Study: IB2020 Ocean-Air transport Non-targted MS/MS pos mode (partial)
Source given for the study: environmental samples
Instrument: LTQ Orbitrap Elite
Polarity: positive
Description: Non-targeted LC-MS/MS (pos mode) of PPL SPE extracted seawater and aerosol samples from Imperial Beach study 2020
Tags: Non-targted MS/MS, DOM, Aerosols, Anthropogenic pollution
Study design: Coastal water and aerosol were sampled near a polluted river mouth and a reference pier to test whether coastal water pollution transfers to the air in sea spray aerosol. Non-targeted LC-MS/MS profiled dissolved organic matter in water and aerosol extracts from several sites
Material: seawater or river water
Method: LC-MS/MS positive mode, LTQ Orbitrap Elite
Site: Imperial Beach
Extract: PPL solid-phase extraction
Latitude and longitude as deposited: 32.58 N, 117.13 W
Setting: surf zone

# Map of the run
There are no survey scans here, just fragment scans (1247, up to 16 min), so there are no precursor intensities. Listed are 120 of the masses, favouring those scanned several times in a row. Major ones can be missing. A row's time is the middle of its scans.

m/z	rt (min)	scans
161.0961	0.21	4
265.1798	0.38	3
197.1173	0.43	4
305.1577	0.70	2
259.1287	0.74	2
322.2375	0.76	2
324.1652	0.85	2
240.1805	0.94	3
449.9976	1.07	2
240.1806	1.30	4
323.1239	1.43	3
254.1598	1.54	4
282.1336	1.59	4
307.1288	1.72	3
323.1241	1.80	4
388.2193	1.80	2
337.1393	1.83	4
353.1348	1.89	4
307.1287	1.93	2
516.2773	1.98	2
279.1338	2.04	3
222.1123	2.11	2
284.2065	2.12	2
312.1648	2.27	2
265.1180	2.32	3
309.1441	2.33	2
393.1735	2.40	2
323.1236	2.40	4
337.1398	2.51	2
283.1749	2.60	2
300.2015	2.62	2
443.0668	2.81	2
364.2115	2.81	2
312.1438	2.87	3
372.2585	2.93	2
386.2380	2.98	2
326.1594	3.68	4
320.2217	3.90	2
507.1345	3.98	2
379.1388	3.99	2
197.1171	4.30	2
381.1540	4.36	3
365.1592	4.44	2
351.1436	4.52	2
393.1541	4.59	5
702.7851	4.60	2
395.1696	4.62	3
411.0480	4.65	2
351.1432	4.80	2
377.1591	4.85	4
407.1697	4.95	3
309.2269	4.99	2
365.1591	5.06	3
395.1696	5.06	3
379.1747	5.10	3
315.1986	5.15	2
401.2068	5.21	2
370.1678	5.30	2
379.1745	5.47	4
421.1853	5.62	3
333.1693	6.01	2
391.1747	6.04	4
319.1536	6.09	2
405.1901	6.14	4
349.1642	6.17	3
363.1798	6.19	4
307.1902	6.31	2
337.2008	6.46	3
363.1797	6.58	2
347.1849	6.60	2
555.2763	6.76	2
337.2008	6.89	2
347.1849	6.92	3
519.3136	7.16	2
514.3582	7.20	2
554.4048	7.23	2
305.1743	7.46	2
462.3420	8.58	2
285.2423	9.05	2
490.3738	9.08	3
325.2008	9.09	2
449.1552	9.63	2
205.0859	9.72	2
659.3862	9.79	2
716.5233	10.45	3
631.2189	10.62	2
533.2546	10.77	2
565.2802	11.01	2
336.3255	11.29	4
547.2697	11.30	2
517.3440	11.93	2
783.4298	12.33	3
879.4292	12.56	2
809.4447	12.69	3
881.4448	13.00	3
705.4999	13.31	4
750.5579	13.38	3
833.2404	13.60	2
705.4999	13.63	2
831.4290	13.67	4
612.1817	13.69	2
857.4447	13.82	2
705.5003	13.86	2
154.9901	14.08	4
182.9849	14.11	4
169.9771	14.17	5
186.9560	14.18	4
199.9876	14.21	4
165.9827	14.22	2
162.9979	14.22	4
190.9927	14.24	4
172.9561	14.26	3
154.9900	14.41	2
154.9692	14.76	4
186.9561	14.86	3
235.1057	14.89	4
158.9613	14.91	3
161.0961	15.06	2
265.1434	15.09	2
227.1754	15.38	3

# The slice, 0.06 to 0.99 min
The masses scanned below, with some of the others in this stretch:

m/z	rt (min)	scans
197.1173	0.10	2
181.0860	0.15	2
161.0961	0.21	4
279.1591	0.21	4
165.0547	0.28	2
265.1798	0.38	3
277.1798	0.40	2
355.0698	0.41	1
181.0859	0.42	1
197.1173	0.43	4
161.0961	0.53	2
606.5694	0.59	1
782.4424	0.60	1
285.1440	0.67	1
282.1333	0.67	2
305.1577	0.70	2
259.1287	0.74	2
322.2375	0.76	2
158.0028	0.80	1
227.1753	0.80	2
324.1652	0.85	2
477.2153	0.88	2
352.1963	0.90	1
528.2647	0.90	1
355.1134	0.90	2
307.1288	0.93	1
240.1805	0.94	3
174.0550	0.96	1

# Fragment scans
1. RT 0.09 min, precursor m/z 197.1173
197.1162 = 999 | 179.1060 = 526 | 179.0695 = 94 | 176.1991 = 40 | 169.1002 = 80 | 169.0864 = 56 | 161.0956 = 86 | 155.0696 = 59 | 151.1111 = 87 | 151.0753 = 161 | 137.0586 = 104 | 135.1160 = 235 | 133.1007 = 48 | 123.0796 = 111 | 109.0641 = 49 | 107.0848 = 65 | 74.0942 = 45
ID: [M+H]+ of C11H16O3; best candidate, uncertain: Loliolide, CC1(C)CC(O)CC2(C)OC(=O)C=C12.
Ranked candidates for C11H16O3 [M+H]+: Loliolide, CC1(C)CC(O)CC2(C)OC(=O)C=C12: 0.60; something else: 0.40
Fragment ions: m/z 107.0848 C8H11+; m/z 109.0641 C7H9O+; m/z 123.0796 C8H11O+; m/z 133.1007 C10H13+; m/z 135.1160 C10H15+; m/z 137.0586 C8H9O2+; m/z 151.0753 C9H11O2+; m/z 151.1111 C10H15O+; m/z 155.0696 C8H11O3+; m/z 161.0956 C11H13O+; m/z 179.1060 C11H15O2+; m/z 197.1162 C11H17O3+ (precursor)

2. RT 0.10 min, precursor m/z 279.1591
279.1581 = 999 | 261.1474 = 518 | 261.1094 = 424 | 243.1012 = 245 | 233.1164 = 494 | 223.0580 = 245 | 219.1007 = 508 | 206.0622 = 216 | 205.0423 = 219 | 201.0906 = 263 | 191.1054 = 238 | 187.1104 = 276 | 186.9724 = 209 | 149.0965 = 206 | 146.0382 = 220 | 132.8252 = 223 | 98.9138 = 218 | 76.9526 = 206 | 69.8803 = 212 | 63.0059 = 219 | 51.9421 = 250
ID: C16H23O4+; most likely C16H22O4 as [M+H]+. No structure assigned.

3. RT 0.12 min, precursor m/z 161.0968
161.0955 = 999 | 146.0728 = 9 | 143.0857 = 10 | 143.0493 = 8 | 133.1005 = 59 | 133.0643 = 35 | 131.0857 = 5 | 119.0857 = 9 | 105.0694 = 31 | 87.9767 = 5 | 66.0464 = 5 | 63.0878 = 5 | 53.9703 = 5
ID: Losses from the precursor: H2O to 143.0857, CO to 133.1005, C2H4 to 133.0643, C2H2O to 119.0857. By mass alone: 133.1005 C10H13+, 105.0694 C8H9+. No confident formula. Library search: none.

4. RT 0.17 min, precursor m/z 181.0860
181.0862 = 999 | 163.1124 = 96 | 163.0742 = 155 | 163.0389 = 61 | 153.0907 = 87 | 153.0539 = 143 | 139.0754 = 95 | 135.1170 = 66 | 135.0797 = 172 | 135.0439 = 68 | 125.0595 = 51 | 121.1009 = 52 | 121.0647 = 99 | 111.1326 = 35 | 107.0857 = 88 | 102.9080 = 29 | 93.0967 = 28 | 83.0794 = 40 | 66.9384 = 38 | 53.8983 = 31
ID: C10H13O3+; most likely C10H12O3 as [M+H]+. No structure assigned.
Ranked candidates for C10H12O3 [M+H]+: COc1ccc(CCC(=O)O)cc1: 0.11; something else: 0.89
Fragment ions: m/z 107.0857 C8H11+; m/z 121.0647 C8H9O+; m/z 125.0595 C7H9O2+; m/z 135.0439 C8H7O2+; m/z 135.0797 C9H11O+; m/z 139.0754 C8H11O2+; m/z 153.0539 C8H9O3+; m/z 153.0907 C9H13O2+; m/z 163.0742 C10H11O2+; m/z 181.0862 C10H13O3+ (precursor)

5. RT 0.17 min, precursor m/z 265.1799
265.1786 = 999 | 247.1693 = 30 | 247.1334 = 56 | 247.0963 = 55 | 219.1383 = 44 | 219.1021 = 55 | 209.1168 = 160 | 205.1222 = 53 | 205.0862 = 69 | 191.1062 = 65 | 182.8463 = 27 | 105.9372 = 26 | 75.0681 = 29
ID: Tentative composition C16H25O3+. A better scan would help confirm this.

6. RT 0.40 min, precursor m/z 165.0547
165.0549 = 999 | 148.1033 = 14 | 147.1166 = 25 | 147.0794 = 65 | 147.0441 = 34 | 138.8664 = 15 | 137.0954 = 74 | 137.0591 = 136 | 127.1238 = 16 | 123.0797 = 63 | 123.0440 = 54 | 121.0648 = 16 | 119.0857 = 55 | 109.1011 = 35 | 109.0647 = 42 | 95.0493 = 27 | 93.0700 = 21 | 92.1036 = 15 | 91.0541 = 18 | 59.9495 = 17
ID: Tentative composition C9H9O3+.

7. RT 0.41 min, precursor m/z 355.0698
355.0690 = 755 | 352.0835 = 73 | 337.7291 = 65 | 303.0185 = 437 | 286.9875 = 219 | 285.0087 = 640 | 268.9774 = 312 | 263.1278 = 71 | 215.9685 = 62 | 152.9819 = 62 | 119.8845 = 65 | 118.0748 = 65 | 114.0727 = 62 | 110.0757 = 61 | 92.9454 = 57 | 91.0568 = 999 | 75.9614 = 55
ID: Reads as siloxane background ion. A better scan would help confirm this.

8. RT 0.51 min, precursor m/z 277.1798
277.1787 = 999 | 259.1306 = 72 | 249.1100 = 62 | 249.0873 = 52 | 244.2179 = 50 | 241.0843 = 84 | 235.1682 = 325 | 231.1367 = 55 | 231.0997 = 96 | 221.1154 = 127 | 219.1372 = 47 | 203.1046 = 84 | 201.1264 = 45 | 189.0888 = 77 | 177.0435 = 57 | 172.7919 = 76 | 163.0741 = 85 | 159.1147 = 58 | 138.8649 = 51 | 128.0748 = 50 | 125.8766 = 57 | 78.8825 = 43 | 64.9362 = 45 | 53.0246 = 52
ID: The ion is C17H25O3+.

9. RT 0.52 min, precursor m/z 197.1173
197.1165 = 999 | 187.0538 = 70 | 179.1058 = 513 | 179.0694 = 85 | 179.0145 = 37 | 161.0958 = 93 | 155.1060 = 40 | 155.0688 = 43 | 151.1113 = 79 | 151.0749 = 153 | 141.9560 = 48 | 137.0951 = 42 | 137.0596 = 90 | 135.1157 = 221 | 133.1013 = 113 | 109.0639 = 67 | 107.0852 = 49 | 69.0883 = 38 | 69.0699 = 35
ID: [M+H]+ of C11H16O3; best candidate, uncertain: Loliolide, CC1(C)CC(O)CC2(C)OC(=O)C=C12.
Ranked candidates for C11H16O3 [M+H]+: Loliolide, CC1(C)CC(O)CC2(C)OC(=O)C=C12: 0.59; something else: 0.41
Fragment ions: m/z 69.0699 C5H9+; m/z 107.0852 C8H11+; m/z 109.0639 C7H9O+; m/z 133.1013 C10H13+; m/z 135.1157 C10H15+; m/z 137.0596 C8H9O2+; m/z 137.0951 C9H13O+; m/z 151.0749 C9H11O2+; m/z 151.1113 C10H15O+; m/z 155.0688 C8H11O3+; m/z 155.1060 C9H15O2+; m/z 161.0958 C11H13O+; m/z 179.1058 C11H15O2+; m/z 197.1165 C11H17O3+ (precursor)

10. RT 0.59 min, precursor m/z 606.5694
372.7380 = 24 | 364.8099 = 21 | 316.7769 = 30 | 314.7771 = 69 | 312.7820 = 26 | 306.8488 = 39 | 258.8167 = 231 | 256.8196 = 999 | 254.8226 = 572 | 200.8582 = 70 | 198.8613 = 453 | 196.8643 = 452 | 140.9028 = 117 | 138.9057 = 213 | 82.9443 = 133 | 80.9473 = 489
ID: Reads as inorganic or metal-containing ion.

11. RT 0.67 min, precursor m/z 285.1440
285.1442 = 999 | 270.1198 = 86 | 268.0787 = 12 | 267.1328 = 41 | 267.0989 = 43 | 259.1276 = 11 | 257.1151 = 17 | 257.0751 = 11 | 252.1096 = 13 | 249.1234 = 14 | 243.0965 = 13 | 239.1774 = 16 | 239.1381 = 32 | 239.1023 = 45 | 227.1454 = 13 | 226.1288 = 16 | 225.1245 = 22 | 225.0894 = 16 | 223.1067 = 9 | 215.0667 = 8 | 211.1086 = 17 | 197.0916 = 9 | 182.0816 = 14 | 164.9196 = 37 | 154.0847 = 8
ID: [M+H]+ of C13H20N2O5; best candidate, uncertain: Palythene, CC=CNC1=C(OC)C(=NCC(=O)O)CC(O)(CO)C1. Likely class: Carboxylic acids and derivatives. A better scan would help confirm this.
Ranked candidates for C13H20N2O5 [M+H]+: Palythene, CC=CNC1=C(OC)C(=NCC(=O)O)CC(O)(CO)C1: 0.70; something else: 0.30
Fragment ions: m/z 154.0847 C8H12NO2+; m/z 197.0916 C9H13N2O3+; m/z 223.1067 C11H15N2O3+; m/z 239.1023 C11H15N2O4+; m/z 239.1381 C12H19N2O3+; m/z 243.0965 C10H15N2O5+; m/z 252.1096 C12H16N2O4+•; m/z 259.1276 C11H19N2O5+; m/z 267.1328 C13H19N2O4+; m/z 270.1198 C12H18N2O5+•; m/z 285.1442 C13H21N2O5+ (precursor)

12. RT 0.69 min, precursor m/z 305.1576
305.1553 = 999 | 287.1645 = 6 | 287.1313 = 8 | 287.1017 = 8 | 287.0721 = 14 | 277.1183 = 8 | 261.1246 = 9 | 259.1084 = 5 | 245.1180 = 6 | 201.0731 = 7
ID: Tentative composition C12H26NaO7+. Another ion of the same compound would help confirm this.

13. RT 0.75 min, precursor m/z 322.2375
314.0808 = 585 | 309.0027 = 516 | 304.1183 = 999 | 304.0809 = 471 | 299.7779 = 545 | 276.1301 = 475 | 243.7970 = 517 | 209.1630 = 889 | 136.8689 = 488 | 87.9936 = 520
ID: Tentative composition C19H32NO3+.

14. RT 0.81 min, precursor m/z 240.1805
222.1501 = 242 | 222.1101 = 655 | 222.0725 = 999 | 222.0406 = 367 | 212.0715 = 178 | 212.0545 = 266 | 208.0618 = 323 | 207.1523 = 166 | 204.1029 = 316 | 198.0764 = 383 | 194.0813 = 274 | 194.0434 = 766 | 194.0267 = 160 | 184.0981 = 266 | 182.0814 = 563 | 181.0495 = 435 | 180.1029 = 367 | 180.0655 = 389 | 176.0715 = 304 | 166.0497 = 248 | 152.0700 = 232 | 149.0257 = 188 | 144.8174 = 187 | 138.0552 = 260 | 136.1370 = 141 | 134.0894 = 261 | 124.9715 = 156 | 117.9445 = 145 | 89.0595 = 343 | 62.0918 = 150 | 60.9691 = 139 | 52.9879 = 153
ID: The ion is C10H26NO5+. A better scan would help confirm this.

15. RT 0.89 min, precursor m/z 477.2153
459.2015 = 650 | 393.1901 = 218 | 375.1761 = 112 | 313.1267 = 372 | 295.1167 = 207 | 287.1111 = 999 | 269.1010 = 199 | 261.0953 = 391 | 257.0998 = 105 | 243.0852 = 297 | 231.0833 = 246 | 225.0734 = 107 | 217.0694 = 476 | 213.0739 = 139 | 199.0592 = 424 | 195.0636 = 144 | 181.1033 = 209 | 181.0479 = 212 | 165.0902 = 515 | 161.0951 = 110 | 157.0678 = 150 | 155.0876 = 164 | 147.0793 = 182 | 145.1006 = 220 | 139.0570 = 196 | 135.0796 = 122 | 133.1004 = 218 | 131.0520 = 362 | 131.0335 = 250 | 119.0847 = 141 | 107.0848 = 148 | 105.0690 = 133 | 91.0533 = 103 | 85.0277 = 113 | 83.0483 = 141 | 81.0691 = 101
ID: By mass alone: 161.0951 C11H13O+, 147.0793 C10H11O+, 145.1006 C11H13+, 135.0796 C9H11O+, 133.1004 C10H13+, 131.0335 C5H7O4+, 119.0847 C9H11+, 107.0848 C8H11+, 105.0690 C8H9+, 91.0533 C7H7+, 85.0277 C4H5O2+, 83.0483 C5H7O+, 81.0691 C6H9+. Ranked ion formulas (unconfirmed): C22H37O9S+, score 0.19. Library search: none.

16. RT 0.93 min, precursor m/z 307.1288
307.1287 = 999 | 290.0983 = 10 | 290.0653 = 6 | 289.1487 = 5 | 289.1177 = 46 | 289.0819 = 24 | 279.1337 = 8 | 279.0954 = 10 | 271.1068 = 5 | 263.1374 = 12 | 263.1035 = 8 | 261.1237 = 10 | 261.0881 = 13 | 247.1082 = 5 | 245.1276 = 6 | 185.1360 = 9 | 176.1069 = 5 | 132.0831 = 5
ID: The ion is C15H19N2O5+.

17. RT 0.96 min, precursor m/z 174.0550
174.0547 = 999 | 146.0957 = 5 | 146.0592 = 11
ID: Tentative composition C10H8NO2+. A better scan would help confirm this.
Fragment ions: m/z 146.0592 C9H8NO+; m/z 174.0547 C10H8NO2+ (precursor)

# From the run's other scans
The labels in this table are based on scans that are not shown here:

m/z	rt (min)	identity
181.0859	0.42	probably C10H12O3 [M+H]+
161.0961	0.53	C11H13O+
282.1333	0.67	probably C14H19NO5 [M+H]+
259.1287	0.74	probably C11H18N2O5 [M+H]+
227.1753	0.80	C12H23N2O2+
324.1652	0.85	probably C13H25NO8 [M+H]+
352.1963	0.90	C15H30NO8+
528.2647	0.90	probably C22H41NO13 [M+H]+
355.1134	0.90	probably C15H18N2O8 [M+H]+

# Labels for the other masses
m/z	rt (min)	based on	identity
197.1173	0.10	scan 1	tentatively Loliolide, C11H16O3 [M+H]+
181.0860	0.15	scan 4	probably C10H12O3 [M+H]+
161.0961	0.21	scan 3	unknown
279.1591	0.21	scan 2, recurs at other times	probably C16H22O4 [M+H]+ (perhaps background, or a peak's tail)
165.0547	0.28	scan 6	tentatively C9H9O3+
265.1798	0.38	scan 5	tentatively C16H25O3+
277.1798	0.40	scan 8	probably C17H25O3+
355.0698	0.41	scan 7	probably a siloxane background ion
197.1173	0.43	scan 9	tentatively Loliolide, C11H16O3 [M+H]+
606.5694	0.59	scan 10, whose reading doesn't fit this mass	unknown
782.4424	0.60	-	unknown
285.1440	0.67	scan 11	tentatively Palythene, C13H20N2O5 [M+H]+
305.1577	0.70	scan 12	tentatively C12H26NaO7+
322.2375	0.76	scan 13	tentatively C19H32NO3+
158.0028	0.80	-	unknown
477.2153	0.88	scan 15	unknown
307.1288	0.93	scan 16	probably C15H19N2O5+
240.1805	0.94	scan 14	probably C10H26NO5+
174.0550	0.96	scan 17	tentatively C10H8NO2+